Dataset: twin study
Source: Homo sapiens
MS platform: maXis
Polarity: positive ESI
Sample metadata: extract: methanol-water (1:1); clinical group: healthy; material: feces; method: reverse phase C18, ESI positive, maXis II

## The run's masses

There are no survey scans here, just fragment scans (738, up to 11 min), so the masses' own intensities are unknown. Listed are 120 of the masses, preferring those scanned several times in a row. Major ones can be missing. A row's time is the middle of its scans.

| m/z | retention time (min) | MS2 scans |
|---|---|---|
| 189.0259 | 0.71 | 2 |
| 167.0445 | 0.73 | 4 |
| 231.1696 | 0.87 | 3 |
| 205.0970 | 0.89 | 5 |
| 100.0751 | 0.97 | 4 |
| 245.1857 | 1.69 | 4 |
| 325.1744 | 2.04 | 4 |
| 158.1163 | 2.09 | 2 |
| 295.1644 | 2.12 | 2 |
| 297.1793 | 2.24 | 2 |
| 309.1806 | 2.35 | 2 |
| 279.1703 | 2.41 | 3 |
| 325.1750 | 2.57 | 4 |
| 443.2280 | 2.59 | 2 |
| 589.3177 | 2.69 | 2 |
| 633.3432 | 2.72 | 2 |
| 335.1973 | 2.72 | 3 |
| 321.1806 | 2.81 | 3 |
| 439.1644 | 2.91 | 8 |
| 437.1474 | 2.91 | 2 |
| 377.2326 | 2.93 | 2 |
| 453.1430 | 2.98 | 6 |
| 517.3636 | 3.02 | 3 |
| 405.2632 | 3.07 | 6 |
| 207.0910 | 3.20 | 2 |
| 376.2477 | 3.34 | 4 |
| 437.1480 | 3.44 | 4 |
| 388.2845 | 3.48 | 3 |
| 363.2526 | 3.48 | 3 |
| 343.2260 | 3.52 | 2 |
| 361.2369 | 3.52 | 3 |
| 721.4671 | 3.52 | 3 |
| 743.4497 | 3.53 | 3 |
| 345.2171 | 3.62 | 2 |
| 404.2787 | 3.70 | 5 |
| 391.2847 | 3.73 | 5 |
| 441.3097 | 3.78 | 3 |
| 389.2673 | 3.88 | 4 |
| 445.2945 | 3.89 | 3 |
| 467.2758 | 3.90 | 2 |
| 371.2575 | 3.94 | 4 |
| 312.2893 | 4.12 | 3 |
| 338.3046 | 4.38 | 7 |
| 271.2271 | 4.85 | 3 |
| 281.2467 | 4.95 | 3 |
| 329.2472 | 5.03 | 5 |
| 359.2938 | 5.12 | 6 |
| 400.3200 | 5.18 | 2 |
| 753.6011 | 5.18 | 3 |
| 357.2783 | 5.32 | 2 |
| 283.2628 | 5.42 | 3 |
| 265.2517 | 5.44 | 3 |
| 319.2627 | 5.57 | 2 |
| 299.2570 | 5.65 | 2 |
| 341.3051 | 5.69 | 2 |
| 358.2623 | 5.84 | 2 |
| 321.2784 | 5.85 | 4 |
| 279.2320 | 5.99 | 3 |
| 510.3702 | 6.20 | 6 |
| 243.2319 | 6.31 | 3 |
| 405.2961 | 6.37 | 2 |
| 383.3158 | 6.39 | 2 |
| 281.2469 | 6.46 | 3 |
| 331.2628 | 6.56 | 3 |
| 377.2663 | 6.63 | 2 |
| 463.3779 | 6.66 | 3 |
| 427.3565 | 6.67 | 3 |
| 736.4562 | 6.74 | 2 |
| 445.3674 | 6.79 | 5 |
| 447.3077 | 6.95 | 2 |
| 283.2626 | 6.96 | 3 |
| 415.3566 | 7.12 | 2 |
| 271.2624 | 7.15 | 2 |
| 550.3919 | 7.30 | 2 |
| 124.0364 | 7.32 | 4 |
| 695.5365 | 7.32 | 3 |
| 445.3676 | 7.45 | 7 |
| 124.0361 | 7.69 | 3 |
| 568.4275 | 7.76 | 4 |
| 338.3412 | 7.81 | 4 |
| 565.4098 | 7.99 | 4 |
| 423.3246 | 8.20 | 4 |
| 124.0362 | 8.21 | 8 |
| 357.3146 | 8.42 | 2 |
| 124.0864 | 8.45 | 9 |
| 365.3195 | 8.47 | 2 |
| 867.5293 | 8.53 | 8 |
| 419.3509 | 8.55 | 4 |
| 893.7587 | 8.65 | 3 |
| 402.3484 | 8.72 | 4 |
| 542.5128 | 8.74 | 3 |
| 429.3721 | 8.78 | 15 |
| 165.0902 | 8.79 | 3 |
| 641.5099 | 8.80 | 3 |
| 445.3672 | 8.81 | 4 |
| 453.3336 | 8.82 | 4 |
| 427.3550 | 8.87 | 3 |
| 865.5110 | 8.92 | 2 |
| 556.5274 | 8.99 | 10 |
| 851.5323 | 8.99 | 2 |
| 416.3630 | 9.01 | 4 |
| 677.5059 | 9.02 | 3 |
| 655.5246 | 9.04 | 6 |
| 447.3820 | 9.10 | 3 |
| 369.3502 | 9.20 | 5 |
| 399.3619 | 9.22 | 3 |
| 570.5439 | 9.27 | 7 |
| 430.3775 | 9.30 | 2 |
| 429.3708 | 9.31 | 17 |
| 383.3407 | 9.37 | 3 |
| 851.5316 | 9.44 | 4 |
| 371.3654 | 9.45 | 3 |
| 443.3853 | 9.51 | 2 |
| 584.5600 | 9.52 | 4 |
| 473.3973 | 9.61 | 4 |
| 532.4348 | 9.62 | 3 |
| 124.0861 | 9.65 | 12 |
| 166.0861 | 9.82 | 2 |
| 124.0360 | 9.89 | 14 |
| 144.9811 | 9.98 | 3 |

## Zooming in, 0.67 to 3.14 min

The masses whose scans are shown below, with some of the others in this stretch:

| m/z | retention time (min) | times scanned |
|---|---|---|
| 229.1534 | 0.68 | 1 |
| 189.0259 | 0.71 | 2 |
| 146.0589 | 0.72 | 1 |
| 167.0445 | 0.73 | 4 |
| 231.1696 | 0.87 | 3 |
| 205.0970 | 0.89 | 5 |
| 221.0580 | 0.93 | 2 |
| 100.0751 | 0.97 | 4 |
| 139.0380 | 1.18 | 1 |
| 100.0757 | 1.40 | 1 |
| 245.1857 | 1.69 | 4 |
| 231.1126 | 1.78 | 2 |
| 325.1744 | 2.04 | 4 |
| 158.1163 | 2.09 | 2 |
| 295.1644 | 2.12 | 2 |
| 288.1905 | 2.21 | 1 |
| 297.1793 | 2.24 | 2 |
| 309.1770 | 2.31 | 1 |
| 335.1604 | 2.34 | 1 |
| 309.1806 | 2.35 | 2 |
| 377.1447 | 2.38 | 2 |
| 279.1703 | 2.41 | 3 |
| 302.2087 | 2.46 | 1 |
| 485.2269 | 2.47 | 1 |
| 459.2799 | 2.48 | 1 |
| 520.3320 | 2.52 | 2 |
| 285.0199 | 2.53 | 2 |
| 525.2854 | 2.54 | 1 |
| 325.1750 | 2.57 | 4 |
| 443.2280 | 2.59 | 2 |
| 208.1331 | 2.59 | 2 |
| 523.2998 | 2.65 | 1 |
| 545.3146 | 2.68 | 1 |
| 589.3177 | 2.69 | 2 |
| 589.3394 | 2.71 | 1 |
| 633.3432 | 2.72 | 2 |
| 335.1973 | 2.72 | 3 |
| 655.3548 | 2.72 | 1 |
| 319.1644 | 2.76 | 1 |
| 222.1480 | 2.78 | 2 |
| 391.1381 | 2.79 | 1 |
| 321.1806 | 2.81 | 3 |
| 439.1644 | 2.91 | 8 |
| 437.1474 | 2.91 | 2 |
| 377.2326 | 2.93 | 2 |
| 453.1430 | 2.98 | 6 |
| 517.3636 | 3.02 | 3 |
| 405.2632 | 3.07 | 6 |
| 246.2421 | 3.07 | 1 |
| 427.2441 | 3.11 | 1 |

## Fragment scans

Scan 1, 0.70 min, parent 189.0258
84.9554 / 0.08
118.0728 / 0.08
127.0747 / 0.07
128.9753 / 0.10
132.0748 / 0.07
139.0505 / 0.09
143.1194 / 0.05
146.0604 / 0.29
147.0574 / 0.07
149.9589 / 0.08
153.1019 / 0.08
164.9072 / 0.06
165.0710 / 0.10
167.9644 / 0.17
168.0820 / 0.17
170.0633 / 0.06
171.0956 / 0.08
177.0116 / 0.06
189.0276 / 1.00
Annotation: Ion formula C7H6N2NaO3+; adduct and structure open. This ion alone may not settle the call.

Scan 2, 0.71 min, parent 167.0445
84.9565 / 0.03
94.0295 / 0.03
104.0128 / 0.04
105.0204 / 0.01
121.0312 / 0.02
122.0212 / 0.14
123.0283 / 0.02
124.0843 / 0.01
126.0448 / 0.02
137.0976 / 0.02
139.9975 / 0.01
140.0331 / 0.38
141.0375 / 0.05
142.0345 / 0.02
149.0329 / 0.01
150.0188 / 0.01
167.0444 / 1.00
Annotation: [M+H]+ of C7H6N2O3; best candidate, uncertain: 6-carbamoylpyridine-2-carboxylic acid, NC(=O)c1cccc(C(=O)O)n1. Likely class: Pyridines and derivatives. This scan alone may not settle the call.
Ranked candidates for C7H6N2O3 [M+H]+:
6-carbamoylpyridine-2-carboxylic acid, NC(=O)c1cccc(C(=O)O)n1 (0.66)
not listed (0.34)
Peaks:
167.0444 precursor
140.0331 C6H6NO3+ (loss of HCN)

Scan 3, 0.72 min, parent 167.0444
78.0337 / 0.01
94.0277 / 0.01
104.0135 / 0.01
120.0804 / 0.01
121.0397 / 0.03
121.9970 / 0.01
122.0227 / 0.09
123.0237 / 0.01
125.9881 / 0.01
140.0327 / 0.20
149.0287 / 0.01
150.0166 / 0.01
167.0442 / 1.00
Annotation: Likely 6-carbamoylpyridine-2-carboxylic acid, NC(=O)c1cccc(C(=O)O)n1 (C7H6N2O3, [M+H]+). Likely class: Pyridines and derivatives.
Ranked candidates for C7H6N2O3 [M+H]+:
6-carbamoylpyridine-2-carboxylic acid, NC(=O)c1cccc(C(=O)O)n1 (0.72)
not listed (0.28)
Peaks:
167.0442 precursor
140.0327 C6H6NO3+ (loss of HCN)
122.0227 C6H4NO2+ (loss of CH3NO)
121.0397 C6H5N2O+ (loss of CH2O2)
94.0277 C5H4NO+ (loss of C2H3NO2)
78.0337 C5H4N+ (loss of C2H3NO3)

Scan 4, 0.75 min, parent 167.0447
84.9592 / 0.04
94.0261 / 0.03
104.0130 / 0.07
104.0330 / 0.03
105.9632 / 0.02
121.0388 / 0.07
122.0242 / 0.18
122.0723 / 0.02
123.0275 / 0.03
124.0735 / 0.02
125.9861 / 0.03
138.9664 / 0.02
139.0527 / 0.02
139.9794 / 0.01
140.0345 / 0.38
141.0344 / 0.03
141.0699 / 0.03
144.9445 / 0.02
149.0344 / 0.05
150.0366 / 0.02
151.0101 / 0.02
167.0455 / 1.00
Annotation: [M+H]+ of C7H6N2O3; best candidate, uncertain: 6-carbamoylpyridine-2-carboxylic acid, NC(=O)c1cccc(C(=O)O)n1. Likely class: Pyridines and derivatives. This scan alone may not settle the call.
Ranked candidates for C7H6N2O3 [M+H]+:
6-carbamoylpyridine-2-carboxylic acid, NC(=O)c1cccc(C(=O)O)n1 (0.66)
not listed (0.34)
Peaks:
167.0455 precursor
149.0344 C7H5N2O2+ (loss of H2O)
140.0345 C6H6NO3+ (loss of HCN)
121.0388 C6H5N2O+ (loss of CH2O2)

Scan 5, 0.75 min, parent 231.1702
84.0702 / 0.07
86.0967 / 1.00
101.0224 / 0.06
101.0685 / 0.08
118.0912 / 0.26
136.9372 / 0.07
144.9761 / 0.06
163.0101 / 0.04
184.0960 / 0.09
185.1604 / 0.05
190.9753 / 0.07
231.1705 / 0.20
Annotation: Likely formula C11H22N2O3 ([M+H]+, ion C11H23N2O3+). Likely class: Carboxylic acids and derivatives.
Ranked candidates for C11H22N2O3 [M+H]+:
Leucylvaline, CC(C)CC(N)C(=O)NC(C(=O)O)C(C)C (0.20)
H-Ile-Val-OH, CCC(C)C(N)C(=O)NC(C(=O)O)C(C)C (0.03)
not listed (0.77)
Peaks:
231.1705 precursor
101.0224 C4H5O3+
86.0967 C5H12N+

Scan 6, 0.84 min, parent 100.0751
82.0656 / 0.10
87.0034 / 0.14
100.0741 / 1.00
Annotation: Tentative composition C5H10NO+. This scan alone may not settle the call.

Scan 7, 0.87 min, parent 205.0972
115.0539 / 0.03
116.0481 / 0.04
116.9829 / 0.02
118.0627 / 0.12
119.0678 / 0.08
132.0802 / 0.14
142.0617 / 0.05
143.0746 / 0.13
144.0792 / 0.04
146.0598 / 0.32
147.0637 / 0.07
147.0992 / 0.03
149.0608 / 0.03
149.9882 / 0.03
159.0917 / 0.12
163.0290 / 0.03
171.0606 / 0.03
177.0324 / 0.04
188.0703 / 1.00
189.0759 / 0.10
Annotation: Likely Tryptophan, NC(Cc1c[nH]c2ccccc12)C(=O)O (C11H12N2O2, [M+H]+). Likely class: Indoles and derivatives. This scan alone may not settle the call.
Ranked candidates for C11H12N2O2 [M+H]+:
Tryptophan, NC(Cc1c[nH]c2ccccc12)C(=O)O (0.87)
not listed (0.13)
Peaks:
188.0703 C11H10NO2+ (loss of NH3)
159.0917 C10H11N2+ tryptophan immonium
146.0598 C9H8NO+ (loss of C2H5NO)
132.0802 C9H10N+ from *Cc1c[nH]c2ccccc12
116.0481 C8H6N+ from *c1c[nH]c2ccccc12

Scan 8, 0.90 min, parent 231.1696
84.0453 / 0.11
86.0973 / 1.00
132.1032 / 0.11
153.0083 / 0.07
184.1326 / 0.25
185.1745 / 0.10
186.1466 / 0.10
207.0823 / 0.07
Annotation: Ion formula C11H23N2O3+; adduct and structure open. This scan alone may not settle the call.

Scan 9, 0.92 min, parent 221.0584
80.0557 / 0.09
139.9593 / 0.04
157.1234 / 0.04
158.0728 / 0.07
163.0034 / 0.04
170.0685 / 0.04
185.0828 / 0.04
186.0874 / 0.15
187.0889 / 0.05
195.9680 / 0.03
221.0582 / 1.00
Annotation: Tentative composition C10H10ClN4+. This scan alone may not settle the call.

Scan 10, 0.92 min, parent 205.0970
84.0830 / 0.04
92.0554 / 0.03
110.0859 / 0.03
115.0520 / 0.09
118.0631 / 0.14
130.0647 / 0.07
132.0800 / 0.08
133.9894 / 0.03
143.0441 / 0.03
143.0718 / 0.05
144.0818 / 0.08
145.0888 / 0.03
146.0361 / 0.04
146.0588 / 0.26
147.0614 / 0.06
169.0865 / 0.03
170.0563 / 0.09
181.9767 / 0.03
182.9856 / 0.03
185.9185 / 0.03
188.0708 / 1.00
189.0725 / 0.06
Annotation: Likely Tryptophan, NC(Cc1c[nH]c2ccccc12)C(=O)O (C11H12N2O2, [M+H]+). Likely class: Indoles and derivatives. This scan alone may not settle the call.
Ranked candidates for C11H12N2O2 [M+H]+:
Tryptophan, NC(Cc1c[nH]c2ccccc12)C(=O)O (0.87)
not listed (0.13)
Peaks:
188.0708 C11H10NO2+ (loss of NH3)
146.0588 C9H8NO+ (loss of C2H5NO)
132.0800 C9H10N+ from *Cc1c[nH]c2ccccc12
130.0647 C9H8N+ indolylmethyl (quinolinium)

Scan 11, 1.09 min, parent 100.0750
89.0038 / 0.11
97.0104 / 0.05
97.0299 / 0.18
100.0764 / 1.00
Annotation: Tentative composition C5H10NO+. This scan alone may not settle the call.

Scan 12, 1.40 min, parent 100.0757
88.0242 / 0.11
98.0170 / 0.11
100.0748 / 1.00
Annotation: Tentative composition C5H10NO+.

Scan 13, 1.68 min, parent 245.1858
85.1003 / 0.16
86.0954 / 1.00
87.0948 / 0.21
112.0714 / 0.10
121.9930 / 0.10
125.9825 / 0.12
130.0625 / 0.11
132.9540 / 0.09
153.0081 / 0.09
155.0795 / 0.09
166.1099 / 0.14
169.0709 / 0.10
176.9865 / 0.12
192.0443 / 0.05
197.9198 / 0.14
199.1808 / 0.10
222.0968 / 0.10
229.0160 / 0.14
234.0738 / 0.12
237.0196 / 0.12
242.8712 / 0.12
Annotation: Neutral losses: CH2O2 to 199.1808. Small ions: 86.0954 C5H12N+, 85.1003 C6H13+. Possible markers: 86.0954 (leucine or isoleucine immonium). Formula candidates: C12H25N2O3+, score 0.38.

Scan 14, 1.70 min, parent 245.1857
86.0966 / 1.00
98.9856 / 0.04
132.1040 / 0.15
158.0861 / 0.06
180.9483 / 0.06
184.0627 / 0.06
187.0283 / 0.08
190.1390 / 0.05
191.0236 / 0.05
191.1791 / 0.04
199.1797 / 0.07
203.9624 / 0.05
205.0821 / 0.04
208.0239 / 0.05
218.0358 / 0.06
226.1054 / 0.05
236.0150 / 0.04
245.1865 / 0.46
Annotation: Likely formula C12H24N2O3 ([M+H]+, ion C12H25N2O3+). Likely class: Carboxylic acids and derivatives. This scan alone may not settle the call.
Ranked candidates for C12H24N2O3 [M+H]+:
Leucylleucine, CC(C)CC(N)C(=O)NC(CC(C)C)C(=O)O (0.20)
H-Leu-Ile-OH, CCC(C)C(NC(=O)C(N)CC(C)C)C(=O)O (0.09)
not listed (0.71)
Peaks:
245.1865 precursor
199.1797 C11H23N2O+ (loss of CH2O2)
86.0966 C5H12N+

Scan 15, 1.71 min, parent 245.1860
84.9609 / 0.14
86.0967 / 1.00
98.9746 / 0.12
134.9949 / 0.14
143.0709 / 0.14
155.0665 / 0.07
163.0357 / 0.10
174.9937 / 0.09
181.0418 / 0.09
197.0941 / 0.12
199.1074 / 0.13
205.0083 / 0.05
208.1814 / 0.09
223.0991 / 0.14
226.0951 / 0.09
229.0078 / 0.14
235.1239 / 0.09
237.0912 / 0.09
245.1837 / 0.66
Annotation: Likely formula C12H24N2O3 ([M+H]+, ion C12H25N2O3+).

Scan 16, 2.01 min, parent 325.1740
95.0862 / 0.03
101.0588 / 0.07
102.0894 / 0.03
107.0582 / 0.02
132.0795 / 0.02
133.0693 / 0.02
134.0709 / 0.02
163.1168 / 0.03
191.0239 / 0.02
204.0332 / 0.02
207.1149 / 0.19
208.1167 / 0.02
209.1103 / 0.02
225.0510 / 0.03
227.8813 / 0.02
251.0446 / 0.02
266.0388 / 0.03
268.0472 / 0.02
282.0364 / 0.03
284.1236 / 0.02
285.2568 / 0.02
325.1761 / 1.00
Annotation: Tentative composition C16H25N2O5+. This scan alone may not settle the call.

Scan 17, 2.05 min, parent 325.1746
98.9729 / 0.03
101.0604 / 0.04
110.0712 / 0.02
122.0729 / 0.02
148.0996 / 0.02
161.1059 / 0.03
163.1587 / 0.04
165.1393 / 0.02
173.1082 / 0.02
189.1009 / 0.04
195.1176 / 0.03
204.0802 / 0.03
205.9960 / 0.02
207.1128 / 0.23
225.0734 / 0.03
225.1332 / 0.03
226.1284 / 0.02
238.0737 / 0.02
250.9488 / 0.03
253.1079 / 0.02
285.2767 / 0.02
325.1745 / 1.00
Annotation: Tentative composition C16H25N2O5+. This scan alone may not settle the call.
Peaks:
325.1745 precursor
225.0734 C11H13O5+
207.1128 C11H15N2O2+
189.1009 C11H13N2O+
161.1059 C10H13N2+
122.0729 C8H10O+•

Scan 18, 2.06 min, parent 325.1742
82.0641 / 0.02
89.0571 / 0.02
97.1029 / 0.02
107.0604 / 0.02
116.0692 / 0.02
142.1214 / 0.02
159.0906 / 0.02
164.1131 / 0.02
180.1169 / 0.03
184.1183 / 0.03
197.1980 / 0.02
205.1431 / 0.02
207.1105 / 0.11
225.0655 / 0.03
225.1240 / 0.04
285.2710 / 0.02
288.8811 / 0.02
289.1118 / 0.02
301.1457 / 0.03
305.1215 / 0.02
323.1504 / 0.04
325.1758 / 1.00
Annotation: Tentative composition C16H25N2O5+. This scan alone may not settle the call.

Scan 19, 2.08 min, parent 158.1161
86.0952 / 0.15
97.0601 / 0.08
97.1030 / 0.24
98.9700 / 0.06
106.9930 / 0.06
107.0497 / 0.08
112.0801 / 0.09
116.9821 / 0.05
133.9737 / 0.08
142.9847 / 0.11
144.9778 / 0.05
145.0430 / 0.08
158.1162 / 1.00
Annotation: Small ions: 86.0952 C5H12N+. Possible markers: 86.0952 (leucine or isoleucine immonium).

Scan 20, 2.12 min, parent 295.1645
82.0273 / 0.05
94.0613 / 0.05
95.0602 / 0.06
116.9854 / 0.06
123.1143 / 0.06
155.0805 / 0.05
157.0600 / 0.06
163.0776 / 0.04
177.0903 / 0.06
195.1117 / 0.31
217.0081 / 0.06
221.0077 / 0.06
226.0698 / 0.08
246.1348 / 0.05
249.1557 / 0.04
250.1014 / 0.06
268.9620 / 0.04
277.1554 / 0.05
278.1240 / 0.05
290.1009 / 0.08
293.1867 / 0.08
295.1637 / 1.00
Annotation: Likely formula C15H22N2O4 ([M+H]+, ion C15H23N2O4+).

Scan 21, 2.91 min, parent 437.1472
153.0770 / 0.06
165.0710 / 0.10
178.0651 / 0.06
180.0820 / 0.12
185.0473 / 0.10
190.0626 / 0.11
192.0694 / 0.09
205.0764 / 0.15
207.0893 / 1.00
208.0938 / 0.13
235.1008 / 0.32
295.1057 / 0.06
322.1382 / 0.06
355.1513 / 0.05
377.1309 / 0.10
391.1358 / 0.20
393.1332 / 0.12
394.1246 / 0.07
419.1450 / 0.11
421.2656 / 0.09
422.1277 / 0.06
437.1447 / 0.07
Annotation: Ion formula C22H22ClN6O2+; adduct and structure open.

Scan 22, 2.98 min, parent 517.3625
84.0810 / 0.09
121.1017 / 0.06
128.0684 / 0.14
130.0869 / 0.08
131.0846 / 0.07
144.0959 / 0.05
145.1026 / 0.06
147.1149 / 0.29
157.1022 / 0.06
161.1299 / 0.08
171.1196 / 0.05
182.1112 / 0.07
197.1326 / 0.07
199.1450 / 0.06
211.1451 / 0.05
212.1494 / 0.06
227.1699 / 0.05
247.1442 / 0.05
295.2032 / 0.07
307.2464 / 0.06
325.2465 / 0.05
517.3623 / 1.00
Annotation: Tentative composition C30H49N2O5+. This scan alone may not settle the call.

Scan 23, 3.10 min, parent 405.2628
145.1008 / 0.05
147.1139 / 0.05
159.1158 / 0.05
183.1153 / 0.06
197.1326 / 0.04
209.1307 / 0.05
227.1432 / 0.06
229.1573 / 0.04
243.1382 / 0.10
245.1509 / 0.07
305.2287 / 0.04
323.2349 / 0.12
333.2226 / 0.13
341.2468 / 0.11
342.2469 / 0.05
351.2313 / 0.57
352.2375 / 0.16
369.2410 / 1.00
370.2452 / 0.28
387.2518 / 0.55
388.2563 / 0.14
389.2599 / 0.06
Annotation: [M+H]+ of C24H36O5. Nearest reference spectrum 3a-7,12-diketo-cholanic-acid, CC(CCC(=O)O)C1CCC2C3C(=O)CC4CC(O)CCC4(C)C3CC(=O)C12C; the fit is partial, so an isomer is as likely. (Steroids and steroid derivatives).
Peaks:
387.2518 C24H35O4+ (loss of H2O)
369.2410 C24H33O3+ (loss of 2 H2O)
351.2313 C24H31O2+ (loss of 3 H2O)
341.2468 C23H33O2+ (loss of CH2O2 + H2O)
323.2349 C23H31O+
243.1382 C16H19O2+
197.1326 C15H17+

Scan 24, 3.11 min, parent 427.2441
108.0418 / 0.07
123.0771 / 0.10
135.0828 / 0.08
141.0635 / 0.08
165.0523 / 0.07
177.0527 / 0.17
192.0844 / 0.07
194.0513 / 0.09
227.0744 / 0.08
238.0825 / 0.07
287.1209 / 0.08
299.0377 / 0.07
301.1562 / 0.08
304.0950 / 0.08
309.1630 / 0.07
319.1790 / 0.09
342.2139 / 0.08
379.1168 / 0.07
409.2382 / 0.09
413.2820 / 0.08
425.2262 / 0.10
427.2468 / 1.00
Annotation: Appears at about the same time as scan 23, and the two masses fit one molecule, C24H36O5, as [M+H]+ there and [M+Na]+ here. The ion is then C24H36NaO5+.

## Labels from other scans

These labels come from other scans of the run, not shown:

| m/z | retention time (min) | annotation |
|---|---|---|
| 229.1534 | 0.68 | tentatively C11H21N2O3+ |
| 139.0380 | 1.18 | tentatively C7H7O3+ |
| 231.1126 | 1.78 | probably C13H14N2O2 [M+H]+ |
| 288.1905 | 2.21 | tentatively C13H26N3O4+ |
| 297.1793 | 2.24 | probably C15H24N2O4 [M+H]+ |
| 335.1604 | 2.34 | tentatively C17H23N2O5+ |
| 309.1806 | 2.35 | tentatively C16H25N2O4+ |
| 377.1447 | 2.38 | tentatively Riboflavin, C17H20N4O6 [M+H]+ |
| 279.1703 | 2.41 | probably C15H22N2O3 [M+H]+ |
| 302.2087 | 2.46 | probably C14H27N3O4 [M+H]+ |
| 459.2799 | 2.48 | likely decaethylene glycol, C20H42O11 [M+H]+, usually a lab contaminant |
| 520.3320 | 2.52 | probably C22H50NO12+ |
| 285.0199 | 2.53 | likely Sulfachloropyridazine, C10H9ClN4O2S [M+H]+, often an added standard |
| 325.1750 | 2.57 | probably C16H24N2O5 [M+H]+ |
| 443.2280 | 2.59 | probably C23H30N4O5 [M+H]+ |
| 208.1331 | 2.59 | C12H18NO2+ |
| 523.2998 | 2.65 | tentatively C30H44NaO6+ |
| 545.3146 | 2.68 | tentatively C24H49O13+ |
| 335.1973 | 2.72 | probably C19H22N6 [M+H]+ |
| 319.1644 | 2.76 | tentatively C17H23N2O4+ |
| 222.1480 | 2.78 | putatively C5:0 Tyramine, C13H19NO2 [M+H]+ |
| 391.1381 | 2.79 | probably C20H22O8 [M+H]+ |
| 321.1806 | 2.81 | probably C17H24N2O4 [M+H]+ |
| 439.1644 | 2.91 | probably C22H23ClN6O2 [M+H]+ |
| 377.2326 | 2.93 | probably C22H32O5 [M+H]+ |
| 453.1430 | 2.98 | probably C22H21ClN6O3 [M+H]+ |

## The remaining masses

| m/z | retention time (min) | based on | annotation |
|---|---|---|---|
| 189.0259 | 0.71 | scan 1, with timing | probably [M+Na]+ of the molecule that gives 167.0445 (likely 6-carbamoylpyridine-2-carboxylic acid) |
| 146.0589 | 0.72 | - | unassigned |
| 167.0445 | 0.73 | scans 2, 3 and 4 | likely 6-carbamoylpyridine-2-carboxylic acid, C7H6N2O3 [M+H]+ |
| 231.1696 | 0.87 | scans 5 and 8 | probably C11H22N2O3 [M+H]+ |
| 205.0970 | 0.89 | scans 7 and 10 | likely Tryptophan, C11H12N2O2 [M+H]+ |
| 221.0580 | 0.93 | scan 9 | tentatively C10H10ClN4+ |
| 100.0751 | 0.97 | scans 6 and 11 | tentatively C5H10NO+ |
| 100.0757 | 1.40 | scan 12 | tentatively C5H10NO+ |
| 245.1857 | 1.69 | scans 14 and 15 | probably C12H24N2O3 [M+H]+ |
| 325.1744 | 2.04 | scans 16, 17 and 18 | tentatively C16H25N2O5+ |
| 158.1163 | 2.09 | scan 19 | unassigned |
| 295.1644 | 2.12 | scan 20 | probably C15H22N2O4 [M+H]+ |
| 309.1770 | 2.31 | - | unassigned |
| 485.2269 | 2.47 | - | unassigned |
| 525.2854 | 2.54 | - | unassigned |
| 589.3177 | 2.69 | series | probably an ethoxylated polymer, one of a series 44.026 Da apart in neutral mass |
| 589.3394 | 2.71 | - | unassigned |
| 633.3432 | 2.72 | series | probably an ethoxylated polymer, one of a series 44.026 Da apart in neutral mass |
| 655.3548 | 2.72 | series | probably an ethoxylated polymer, one of a series 44.026 Da apart in neutral mass |
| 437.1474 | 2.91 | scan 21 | probably C22H22ClN6O2+ |
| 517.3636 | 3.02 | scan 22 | tentatively C30H49N2O5+ |
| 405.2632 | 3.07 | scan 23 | tentatively 3a-7,12-diketo-cholanic-acid or an isomer, C24H36O5 [M+H]+ |
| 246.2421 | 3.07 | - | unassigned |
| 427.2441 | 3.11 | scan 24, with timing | probably [M+Na]+ of the molecule that gives 405.2632 (tentatively 3a-7,12-diketo-cholanic-acid or an isomer) |

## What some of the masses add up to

- At 0.73 min, 2 masses probably come from one molecule, likely 6-carbamoylpyridine-2-carboxylic acid (C7H6N2O3): 167.0445 [M+H]+ and 189.0259 [M+Na]+.
- At 3.07 min, 2 masses probably come from one molecule, tentatively 3a-7,12-diketo-cholanic-acid or an isomer (C24H36O5): 405.2632 [M+H]+ and 427.2441 [M+Na]+.